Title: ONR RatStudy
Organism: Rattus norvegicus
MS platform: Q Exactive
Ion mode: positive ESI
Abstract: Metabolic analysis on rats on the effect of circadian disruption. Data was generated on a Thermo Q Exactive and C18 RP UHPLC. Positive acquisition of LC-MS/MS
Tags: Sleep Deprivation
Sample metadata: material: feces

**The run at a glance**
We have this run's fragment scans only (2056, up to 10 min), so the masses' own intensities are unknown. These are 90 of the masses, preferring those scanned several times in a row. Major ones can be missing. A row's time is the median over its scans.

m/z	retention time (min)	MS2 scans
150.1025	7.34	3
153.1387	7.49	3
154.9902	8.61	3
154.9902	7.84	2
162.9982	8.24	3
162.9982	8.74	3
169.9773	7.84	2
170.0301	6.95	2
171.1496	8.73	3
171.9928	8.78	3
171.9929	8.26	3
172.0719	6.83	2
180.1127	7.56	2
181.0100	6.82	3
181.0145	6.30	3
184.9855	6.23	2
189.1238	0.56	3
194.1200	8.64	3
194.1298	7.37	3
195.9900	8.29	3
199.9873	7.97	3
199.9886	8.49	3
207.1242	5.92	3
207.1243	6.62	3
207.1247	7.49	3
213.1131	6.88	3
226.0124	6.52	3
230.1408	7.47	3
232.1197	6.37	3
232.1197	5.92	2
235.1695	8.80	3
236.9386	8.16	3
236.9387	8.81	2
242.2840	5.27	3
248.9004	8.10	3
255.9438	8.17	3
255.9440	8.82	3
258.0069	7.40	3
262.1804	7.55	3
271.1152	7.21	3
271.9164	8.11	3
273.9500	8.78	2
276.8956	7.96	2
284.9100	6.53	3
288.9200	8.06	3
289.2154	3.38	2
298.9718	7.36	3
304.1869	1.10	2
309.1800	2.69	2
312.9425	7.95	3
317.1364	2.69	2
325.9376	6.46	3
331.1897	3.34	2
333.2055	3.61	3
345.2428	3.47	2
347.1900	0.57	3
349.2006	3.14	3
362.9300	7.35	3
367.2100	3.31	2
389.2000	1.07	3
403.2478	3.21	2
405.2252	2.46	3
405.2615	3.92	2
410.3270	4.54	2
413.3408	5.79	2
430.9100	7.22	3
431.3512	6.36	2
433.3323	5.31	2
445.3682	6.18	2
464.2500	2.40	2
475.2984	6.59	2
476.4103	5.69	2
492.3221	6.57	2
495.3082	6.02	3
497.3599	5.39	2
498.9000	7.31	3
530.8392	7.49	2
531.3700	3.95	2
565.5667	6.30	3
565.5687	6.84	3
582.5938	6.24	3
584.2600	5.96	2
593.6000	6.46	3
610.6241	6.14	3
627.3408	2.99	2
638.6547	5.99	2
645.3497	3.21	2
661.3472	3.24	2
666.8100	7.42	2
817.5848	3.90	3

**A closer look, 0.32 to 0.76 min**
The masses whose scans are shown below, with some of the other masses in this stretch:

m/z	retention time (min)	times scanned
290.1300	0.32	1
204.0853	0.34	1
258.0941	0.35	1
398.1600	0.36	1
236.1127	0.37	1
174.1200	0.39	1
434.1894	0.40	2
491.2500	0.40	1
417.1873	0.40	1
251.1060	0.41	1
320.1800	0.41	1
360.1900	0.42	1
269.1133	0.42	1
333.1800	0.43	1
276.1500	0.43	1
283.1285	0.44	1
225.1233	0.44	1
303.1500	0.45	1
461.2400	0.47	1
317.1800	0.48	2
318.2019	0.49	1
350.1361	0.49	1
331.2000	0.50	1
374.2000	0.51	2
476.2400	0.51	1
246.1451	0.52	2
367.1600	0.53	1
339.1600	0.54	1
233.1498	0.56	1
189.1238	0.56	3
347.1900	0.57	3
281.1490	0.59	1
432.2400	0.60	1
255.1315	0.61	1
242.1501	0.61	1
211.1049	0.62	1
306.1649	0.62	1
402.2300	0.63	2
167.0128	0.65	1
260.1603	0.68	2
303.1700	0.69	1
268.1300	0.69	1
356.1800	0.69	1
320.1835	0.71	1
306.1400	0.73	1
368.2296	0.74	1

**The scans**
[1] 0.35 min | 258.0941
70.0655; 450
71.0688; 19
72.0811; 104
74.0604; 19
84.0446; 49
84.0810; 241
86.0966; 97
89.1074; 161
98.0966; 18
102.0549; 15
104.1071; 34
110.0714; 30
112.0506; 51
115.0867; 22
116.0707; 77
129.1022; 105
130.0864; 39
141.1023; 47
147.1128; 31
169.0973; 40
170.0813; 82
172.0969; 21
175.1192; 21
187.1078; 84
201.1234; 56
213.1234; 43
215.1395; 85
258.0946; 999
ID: Tentatively Methyl 2-acetamido-2-deoxy-glucopyranoside, COC1OC(CO)C(O)C(O)C1NC(C)=O or a related isomer (C9H17NO6, [M+Na]+). Confidence 0.64. Class: Organooxygen compounds. Another ion of the same compound would help confirm this.
Annotated peaks: 70.0655 C4H8N+; 72.0811 C4H10N+; 74.0604 C3H8NO+; 84.0446 C4H6NO+; 84.0810 C5H10N+; 86.0966 C5H12N+; 98.0966 C6H12N+; 104.1071 C5H14NO+; 116.0707 C5H10NO2+; 130.0864 C6H12NO2+; 170.0813 C8H12NO3+; 172.0969 C8H14NO3+ (CH3NaO3 lost); 258.0946 C9H17NNaO6+ precursor

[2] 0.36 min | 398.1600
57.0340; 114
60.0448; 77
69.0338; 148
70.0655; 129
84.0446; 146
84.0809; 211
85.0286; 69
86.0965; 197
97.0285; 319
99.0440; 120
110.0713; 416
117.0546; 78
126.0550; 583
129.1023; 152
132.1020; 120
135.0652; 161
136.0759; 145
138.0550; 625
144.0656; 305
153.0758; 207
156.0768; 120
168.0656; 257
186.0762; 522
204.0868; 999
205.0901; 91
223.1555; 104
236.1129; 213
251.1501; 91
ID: Tentative composition C22H24NO6+. Confidence 0.53.
Annotated peaks: 57.0340 C3H5O+; 60.0448 C2H6NO+; 69.0338 C4H5O+; 70.0655 C4H8N+; 84.0446 C4H6NO+; 84.0809 C5H10N+; 85.0286 C4H5O2+; 86.0965 C5H12N+; 97.0285 C5H5O2+; 99.0440 C5H7O2+; 117.0546 C5H9O3+; 126.0550 C6H8NO2+; 132.1020 C6H14NO2+; 135.0652 C5H11O4+; 136.0759 C8H10NO+; 138.0550 C7H8NO2+; 144.0656 C6H10NO3+; 153.0758 C5H13O5+; 168.0656 C8H10NO3+; 186.0762 C8H12NO4+; 204.0868 C8H14NO5+

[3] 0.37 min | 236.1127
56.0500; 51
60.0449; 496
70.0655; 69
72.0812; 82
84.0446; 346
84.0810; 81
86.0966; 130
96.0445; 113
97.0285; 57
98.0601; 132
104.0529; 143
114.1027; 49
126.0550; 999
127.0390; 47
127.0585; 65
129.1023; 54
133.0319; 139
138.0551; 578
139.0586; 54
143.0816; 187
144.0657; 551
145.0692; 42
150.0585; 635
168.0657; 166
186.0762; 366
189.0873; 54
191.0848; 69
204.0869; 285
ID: Elutes with scan 1, and the two masses fit one molecule, C9H17NO6, as [M+Na]+ there and [M+H]+ here. The ion is then C9H18NO6+.
Annotated peaks: 56.0500 C3H6N+; 60.0449 C2H6NO+; 70.0655 C4H8N+; 72.0812 C4H10N+; 84.0446 C4H6NO+; 84.0810 C5H10N+; 86.0966 C5H12N+; 96.0445 C5H6NO+; 97.0285 C5H5O2+; 98.0601 C5H8NO+; 126.0550 C6H8NO2+; 127.0390 C6H7O3+; 138.0551 C7H8NO2+; 144.0657 C6H10NO3+ (C3H8O3 lost); 168.0657 C8H10NO3+; 186.0762 C8H12NO4+; 204.0869 C8H14NO5+ (CH4O lost)

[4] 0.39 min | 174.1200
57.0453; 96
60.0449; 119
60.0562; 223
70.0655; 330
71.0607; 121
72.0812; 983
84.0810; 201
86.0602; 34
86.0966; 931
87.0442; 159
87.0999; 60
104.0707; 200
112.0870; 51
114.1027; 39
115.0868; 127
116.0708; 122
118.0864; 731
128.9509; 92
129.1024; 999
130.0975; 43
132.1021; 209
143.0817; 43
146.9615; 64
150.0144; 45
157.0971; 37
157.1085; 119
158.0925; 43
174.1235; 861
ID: No confident formula. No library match.

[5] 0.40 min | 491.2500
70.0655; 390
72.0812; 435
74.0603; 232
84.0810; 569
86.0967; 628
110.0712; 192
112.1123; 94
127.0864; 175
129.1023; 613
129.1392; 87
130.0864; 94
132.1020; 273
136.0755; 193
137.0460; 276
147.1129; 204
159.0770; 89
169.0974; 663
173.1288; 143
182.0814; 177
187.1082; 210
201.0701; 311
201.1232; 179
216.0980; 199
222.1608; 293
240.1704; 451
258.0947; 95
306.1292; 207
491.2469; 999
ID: Fragments with one fitting formula: 147.1129 C6H15N2O2+, 129.1392 C7H17N2+, 112.1123 C7H14N+, 110.0712 C5H8N3+, 86.0967 C5H12N+, 84.0810 C5H10N+, 74.0603 C3H8NO+, 72.0812 C4H10N+, 70.0655 C4H8N+. No confident formula. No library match.

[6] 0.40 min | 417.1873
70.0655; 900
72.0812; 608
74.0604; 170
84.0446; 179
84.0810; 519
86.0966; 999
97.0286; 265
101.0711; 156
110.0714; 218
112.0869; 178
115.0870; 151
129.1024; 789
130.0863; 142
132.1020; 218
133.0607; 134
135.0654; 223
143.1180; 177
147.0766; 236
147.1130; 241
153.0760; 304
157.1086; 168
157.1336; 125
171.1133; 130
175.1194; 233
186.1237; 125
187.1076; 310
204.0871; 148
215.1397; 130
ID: Fragments with one fitting formula: 147.1130 C6H15N2O2+, 147.0766 C5H11N2O3+, 115.0870 C5H11N2O+, 101.0711 C4H9N2O+, 86.0966 C5H12N+, 84.0810 C5H10N+, 84.0446 C4H6NO+, 74.0604 C3H8NO+, 72.0812 C4H10N+, 70.0655 C4H8N+. No confident formula. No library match.

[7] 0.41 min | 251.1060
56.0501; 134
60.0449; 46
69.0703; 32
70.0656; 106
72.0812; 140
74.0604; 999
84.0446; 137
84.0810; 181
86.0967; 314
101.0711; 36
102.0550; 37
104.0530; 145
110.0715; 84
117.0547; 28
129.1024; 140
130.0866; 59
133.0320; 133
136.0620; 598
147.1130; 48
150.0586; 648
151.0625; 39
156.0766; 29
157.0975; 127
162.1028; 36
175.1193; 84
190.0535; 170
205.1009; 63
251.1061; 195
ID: Likely Thr-Met, CSCCC(NC(=O)C(N)C(C)O)C(=O)O or a close isomer (C9H18N2O4S, [M+H]+). Confidence 0.73. Class: Carboxylic acids and derivatives.
Annotated peaks: 56.0501 C3H6N+; 60.0449 C2H6NO+; 70.0656 C4H8N+; 72.0812 C4H10N+; 74.0604 C3H8NO+; 84.0446 C4H6NO+; 84.0810 C5H10N+; 86.0967 C5H12N+; 104.0530 C4H10NS+; 129.1024 C6H13N2O+; 130.0866 C6H12NO2+; 133.0320 C5H9O2S+; 147.1130 C6H15N2O2+; 150.0586 C5H12NO2S+; 157.0975 C7H13N2O2+ (C2H6O2S lost); 190.0535 C7H12NO3S+ (C2H7NO lost); 205.1009 C8H17N2O2S+ (CH2O2 lost); 251.1061 C9H19N2O4S+ precursor

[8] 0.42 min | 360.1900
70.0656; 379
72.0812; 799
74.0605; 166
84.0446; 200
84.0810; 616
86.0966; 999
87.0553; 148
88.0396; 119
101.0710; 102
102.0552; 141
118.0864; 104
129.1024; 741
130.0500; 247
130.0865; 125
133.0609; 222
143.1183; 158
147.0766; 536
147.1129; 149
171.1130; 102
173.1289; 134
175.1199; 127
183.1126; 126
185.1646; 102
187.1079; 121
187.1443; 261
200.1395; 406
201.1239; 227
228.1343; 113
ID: Tentative composition C14H26N5O6+. A better scan would help confirm this. Confidence 0.70.
Structure candidates for C14H25N5O6 [M+H]+, most likely first: Asn-Asn-Ile, CCC(C)C(NC(=O)C(CC(N)=O)NC(=O)C(N)CC(N)=O)C(=O)O 19%; Asn-Asn-Leu, CC(C)CC(NC(=O)C(CC(N)=O)NC(=O)C(N)CC(N)=O)C(=O)O 4%; not listed 77%
Annotated peaks: 70.0656 C4H8N+; 72.0812 C4H10N+; 74.0605 C3H8NO+; 84.0446 C4H6NO+; 84.0810 C5H10N+; 86.0966 C5H12N+; 87.0553 C3H7N2O+; 88.0396 C3H6NO2+; 101.0710 C4H9N2O+; 102.0552 C4H8NO2+; 118.0864 C5H12NO2+; 129.1024 C6H13N2O+; 130.0500 C5H8NO3+; 130.0865 C6H12NO2+; 133.0609 C4H9N2O3+; 143.1183 C7H15N2O+; 147.0766 C5H11N2O3+; 147.1129 C6H15N2O2+; 171.1130 C8H15N2O2+; 173.1289 C8H17N2O2+; 175.1199 C6H15N4O2+; 183.1126 C9H15N2O2+; 185.1646 C10H21N2O+; 187.1079 C8H15N2O3+; 187.1443 C9H19N2O2+; 200.1395 C9H18N3O2+; 201.1239 C9H17N2O3+; 228.1343 C10H18N3O3+

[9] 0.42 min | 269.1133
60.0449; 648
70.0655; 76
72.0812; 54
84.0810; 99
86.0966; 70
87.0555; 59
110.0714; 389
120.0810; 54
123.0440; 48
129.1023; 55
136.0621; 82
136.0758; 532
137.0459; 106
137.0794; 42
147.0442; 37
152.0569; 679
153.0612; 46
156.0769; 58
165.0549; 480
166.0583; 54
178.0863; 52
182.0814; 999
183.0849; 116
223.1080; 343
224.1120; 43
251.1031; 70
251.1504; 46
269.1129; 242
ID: Tentatively Ser-Tyr, NC(CO)C(=O)NC(Cc1ccc(O)cc1)C(=O)O or a related isomer (C12H16N2O5, [M+H]+). Confidence 0.68. Class: Carboxylic acids and derivatives.
Annotated peaks: 60.0449 C2H6NO+; 70.0655 C4H8N+; 72.0812 C4H10N+; 84.0810 C5H10N+; 86.0966 C5H12N+; 87.0555 C3H7N2O+; 120.0810 C8H10N+; 123.0440 C7H7O2+; 129.1023 C6H13N2O+; 136.0758 C8H10NO+; 165.0549 C9H9O3+; 178.0863 C10H12NO2+ (C2H5NO3 lost); 182.0814 C9H12NO3+ (C3H5NO2 lost); 223.1080 C11H15N2O3+ (CH2O2 lost); 251.1031 C12H15N2O4+ (H2O lost); 269.1129 C12H17N2O5+ precursor

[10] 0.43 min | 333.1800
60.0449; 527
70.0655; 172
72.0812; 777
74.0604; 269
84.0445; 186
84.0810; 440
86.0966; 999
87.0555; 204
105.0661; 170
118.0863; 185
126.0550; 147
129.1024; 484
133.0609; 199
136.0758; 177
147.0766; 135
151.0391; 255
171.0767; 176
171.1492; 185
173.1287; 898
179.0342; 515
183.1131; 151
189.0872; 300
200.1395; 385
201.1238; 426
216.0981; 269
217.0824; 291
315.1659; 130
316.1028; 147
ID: Ranked ion formulas (unconfirmed): C18H25N2O4+ 0.58. If right, neutral C18H24N2O4, [M+H]+. Assuming C18H25N2O4+: fragment formulas: 201.1238 C9H17N2O3+, 189.0872 C7H13N2O4+, 183.1131 C9H15N2O2+, 179.0342 C9H7O4+, 173.1287 C8H17N2O2+, 171.1492 C9H19N2O+, 171.0767 C7H11N2O3+, 151.0391 C8H7O3+, 147.0766 C5H11N2O3+, 136.0758 C8H10NO+, 133.0609 C4H9N2O3+, 129.1024 C6H13N2O+, 126.0550 C6H8NO2+, 118.0863 C5H12NO2+, 105.0661 C3H9N2O2+, 87.0555 C3H7N2O+, 86.0966 C5H12N+, 84.0810 C5H10N+, 84.0445 C4H6NO+, 74.0604 C3H8NO+, 72.0812 C4H10N+, 70.0655 C4H8N+, 60.0449 C2H6NO+. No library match.

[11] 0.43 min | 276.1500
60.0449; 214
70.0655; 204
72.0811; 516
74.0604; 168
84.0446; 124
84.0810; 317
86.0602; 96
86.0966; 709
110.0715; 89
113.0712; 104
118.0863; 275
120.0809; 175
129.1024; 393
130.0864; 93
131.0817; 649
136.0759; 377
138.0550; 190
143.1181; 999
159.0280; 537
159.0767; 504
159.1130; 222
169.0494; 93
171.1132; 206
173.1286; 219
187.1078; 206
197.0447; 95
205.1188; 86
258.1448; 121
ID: Fragments with one fitting formula: 131.0817 C5H11N2O2+, 120.0809 C8H10N+, 113.0712 C5H9N2O+, 86.0966 C5H12N+, 84.0810 C5H10N+, 74.0604 C3H8NO+, 72.0811 C4H10N+, 70.0655 C4H8N+, 60.0449 C2H6NO+. No confident formula. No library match.

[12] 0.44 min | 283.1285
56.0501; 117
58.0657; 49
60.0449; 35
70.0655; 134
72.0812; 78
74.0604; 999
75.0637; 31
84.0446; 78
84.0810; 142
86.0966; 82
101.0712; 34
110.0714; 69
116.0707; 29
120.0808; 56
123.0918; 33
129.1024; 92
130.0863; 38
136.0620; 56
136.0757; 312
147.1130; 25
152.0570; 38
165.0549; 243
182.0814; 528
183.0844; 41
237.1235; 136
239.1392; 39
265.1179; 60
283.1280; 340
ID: Likely Thr-Tyr, CC(O)C(N)C(=O)NC(Cc1ccc(O)cc1)C(=O)O or a close isomer (C13H18N2O5, [M+H]+). Confidence 0.75. Class: Carboxylic acids and derivatives.
Annotated peaks: 56.0501 C3H6N+; 58.0657 C3H8N+; 70.0655 C4H8N+; 72.0812 C4H10N+; 74.0604 C3H8NO+; 84.0446 C4H6NO+; 84.0810 C5H10N+; 86.0966 C5H12N+; 120.0808 C8H10N+; 129.1024 C6H13N2O+; 136.0757 C8H10NO+; 165.0549 C9H9O3+; 182.0814 C9H12NO3+; 237.1235 C12H17N2O3+ (CH2O2 lost); 265.1179 C13H17N2O4+ (H2O lost); 283.1280 C13H19N2O5+ precursor

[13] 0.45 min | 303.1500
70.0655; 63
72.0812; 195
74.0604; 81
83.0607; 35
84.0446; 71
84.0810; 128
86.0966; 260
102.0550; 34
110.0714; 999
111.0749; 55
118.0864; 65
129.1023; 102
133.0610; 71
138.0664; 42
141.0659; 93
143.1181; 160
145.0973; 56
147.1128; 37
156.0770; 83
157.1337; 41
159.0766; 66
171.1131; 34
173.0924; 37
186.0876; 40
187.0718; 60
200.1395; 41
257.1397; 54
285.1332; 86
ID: Fragments with one fitting formula: 159.0766 C6H11N2O3+, 145.0973 C6H13N2O2+, 141.0659 C6H9N2O2+, 118.0864 C5H12NO2+, 86.0966 C5H12N+, 84.0810 C5H10N+, 84.0446 C4H6NO+, 74.0604 C3H8NO+, 72.0812 C4H10N+, 70.0655 C4H8N+. No confident formula. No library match.

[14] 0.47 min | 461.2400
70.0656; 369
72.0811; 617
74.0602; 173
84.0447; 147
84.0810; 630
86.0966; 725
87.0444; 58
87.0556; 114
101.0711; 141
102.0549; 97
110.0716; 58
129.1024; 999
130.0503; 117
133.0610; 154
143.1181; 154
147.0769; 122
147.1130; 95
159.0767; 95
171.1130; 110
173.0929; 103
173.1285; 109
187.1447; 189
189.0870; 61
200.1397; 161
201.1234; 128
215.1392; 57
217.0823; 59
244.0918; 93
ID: Fragments with one fitting formula: 147.1130 C6H15N2O2+, 143.1181 C7H15N2O+, 130.0503 C5H8NO3+, 102.0549 C4H8NO2+, 101.0711 C4H9N2O+, 87.0556 C3H7N2O+, 87.0444 C4H7O2+, 86.0966 C5H12N+, 84.0810 C5H10N+, 84.0447 C4H6NO+, 74.0602 C3H8NO+, 72.0811 C4H10N+, 70.0656 C4H8N+. Ranked ion formulas (unconfirmed): C23H33N4O6+ 0.17. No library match.

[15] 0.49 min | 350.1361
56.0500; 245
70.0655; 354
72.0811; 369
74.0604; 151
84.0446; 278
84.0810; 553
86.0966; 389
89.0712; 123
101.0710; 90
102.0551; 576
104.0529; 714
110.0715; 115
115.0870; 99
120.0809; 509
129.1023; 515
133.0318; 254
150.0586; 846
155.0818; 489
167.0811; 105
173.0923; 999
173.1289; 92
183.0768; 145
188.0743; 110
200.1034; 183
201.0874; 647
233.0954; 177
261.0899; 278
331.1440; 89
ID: Likely formula C13H23N3O6S ([M+H]+, ion C13H24N3O6S+). Confidence 0.95.
Annotated peaks: 56.0500 C3H6N+; 70.0655 C4H8N+; 72.0811 C4H10N+; 74.0604 C3H8NO+; 84.0446 C4H6NO+; 84.0810 C5H10N+; 86.0966 C5H12N+; 89.0712 C3H9N2O+; 101.0710 C4H9N2O+; 102.0551 C4H8NO2+; 104.0529 C4H10NS+; 110.0715 C5H8N3+; 115.0870 C5H11N2O+; 120.0809 C8H10N+; 129.1023 C6H13N2O+; 133.0318 C5H9O2S+; 150.0586 C5H12NO2S+; 155.0818 C7H11N2O2+; 167.0811 C8H11N2O2+; 173.0923 C7H13N2O3+; 173.1289 C8H17N2O2+; 183.0768 C8H11N2O3+; 188.0743 C8H14NO2S+; 200.1034 C8H14N3O3+; 201.0874 C8H13N2O4+; 233.0954 C9H17N2O3S+; 261.0899 C10H17N2O4S+ (C3H7NO2 lost)

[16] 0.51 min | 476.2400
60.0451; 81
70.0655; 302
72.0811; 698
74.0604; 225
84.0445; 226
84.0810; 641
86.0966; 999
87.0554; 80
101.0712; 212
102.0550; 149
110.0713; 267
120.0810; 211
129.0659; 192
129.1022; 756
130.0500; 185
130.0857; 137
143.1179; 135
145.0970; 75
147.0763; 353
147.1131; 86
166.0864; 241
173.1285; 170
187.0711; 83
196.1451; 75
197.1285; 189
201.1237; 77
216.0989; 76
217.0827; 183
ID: Fragments with one fitting formula: 147.0763 C5H11N2O3+, 145.0970 C6H13N2O2+, 130.0500 C5H8NO3+, 129.0659 C5H9N2O2+, 120.0810 C8H10N+, 102.0550 C4H8NO2+, 101.0712 C4H9N2O+, 87.0554 C3H7N2O+, 86.0966 C5H12N+, 84.0810 C5H10N+, 84.0445 C4H6NO+, 74.0604 C3H8NO+, 72.0811 C4H10N+, 70.0655 C4H8N+, 60.0451 C2H6NO+. Ranked ion formulas (unconfirmed): C24H34N3O7+ 0.08. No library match.

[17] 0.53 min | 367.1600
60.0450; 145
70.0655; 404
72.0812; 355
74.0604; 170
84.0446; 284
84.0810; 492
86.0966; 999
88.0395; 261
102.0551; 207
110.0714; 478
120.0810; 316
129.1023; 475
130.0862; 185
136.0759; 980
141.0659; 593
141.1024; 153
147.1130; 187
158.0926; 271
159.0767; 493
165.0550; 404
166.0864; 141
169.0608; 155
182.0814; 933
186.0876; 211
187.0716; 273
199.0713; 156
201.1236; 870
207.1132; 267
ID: Likely formula C16H22N4O6 ([M+H]+, ion C16H23N4O6+). Confidence 0.90.
Annotated peaks: 60.0450 C2H6NO+; 70.0655 C4H8N+; 72.0812 C4H10N+; 74.0604 C3H8NO+; 84.0446 C4H6NO+; 84.0810 C5H10N+; 86.0966 C5H12N+; 88.0395 C3H6NO2+; 102.0551 C4H8NO2+; 110.0714 C5H8N3+; 120.0810 C8H10N+; 129.1023 C6H13N2O+; 130.0862 C6H12NO2+; 136.0759 C8H10NO+; 141.0659 C6H9N2O2+; 141.1024 C7H13N2O+; 147.1130 C6H15N2O2+; 158.0926 C6H12N3O2+; 159.0767 C6H11N2O3+; 165.0550 C9H9O3+; 166.0864 C9H12NO2+; 169.0608 C7H9N2O3+; 182.0814 C9H12NO3+; 186.0876 C7H12N3O3+; 187.0716 C7H11N2O4+; 199.0713 C8H11N2O4+; 201.1236 C9H17N2O3+; 207.1132 C11H15N2O2+

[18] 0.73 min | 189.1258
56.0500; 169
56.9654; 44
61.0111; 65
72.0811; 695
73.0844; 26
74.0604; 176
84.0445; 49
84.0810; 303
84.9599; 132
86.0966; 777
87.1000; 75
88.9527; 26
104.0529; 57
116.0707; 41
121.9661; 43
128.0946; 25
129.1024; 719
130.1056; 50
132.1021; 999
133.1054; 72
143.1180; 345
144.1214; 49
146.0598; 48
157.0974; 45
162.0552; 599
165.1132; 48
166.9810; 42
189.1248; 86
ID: Fragments with one fitting formula: 56.0500 C3H6N+. No confident formula. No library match.

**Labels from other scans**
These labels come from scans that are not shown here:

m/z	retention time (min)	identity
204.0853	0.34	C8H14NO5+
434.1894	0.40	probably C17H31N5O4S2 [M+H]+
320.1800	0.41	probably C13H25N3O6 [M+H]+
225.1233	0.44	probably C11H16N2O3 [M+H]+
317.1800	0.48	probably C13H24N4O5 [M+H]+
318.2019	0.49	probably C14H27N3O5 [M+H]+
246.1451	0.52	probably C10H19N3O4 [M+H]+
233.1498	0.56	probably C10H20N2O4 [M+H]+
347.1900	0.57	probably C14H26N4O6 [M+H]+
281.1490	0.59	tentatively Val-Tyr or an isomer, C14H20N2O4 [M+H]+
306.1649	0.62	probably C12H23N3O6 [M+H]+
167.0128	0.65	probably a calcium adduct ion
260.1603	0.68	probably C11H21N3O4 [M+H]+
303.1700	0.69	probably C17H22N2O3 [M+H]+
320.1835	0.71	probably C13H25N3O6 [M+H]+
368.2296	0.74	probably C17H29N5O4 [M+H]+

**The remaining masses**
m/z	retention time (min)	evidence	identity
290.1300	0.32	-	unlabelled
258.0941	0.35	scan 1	tentatively Methyl 2-acetamido-2-deoxy-glucopyranoside or an isomer, C9H17NO6 [M+Na]+
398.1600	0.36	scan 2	tentatively C22H24NO6+
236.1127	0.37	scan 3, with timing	probably [M+H]+ of the molecule that gives 258.0941 (tentatively Methyl 2-acetamido-2-deoxy-glucopyranoside or an isomer)
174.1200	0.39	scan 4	unlabelled
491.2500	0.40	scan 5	unlabelled
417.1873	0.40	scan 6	unlabelled
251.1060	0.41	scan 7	likely Thr-Met or an isomer, C9H18N2O4S [M+H]+
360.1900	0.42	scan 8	tentatively C14H26N5O6+
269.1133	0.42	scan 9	tentatively Ser-Tyr or an isomer, C12H16N2O5 [M+H]+
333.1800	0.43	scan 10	unlabelled
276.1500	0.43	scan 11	unlabelled
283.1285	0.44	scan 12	likely Thr-Tyr or an isomer, C13H18N2O5 [M+H]+
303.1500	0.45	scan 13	unlabelled
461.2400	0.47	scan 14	unlabelled
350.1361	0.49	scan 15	probably C13H23N3O6S [M+H]+
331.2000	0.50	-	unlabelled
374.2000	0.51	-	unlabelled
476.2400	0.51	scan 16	unlabelled
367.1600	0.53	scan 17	probably C16H22N4O6 [M+H]+
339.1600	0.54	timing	probably [M+Na]+ of the molecule that gives 317.1800 (C13H24N4O5)
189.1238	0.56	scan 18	unlabelled
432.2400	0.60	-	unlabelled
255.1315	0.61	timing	probably [M+Na]+ of the molecule that gives 233.1498 (C10H20N2O4)
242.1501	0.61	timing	probably [M+H-H2O]+ of the molecule that gives 260.1603 (C11H21N3O4)
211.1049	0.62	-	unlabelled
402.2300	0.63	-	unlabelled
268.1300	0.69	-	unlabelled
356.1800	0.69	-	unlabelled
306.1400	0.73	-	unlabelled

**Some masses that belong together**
- At 0.35 min, 2 masses probably come from one molecule, tentatively Methyl 2-acetamido-2-deoxy-glucopyranoside or an isomer (C9H17NO6): 258.0941 [M+Na]+ and 236.1127 [M+H]+.
- At 0.48 min, 2 masses probably come from one molecule, C13H24N4O5: 317.1800 [M+H]+ and 339.1600 [M+Na]+.
- At 0.56 min, 2 masses probably come from one molecule, C10H20N2O4: 233.1498 [M+H]+ and 255.1315 [M+Na]+.
- At 0.68 min, 2 masses probably come from one molecule, C11H21N3O4: 260.1603 [M+H]+ and 242.1501 [M+H-H2O]+.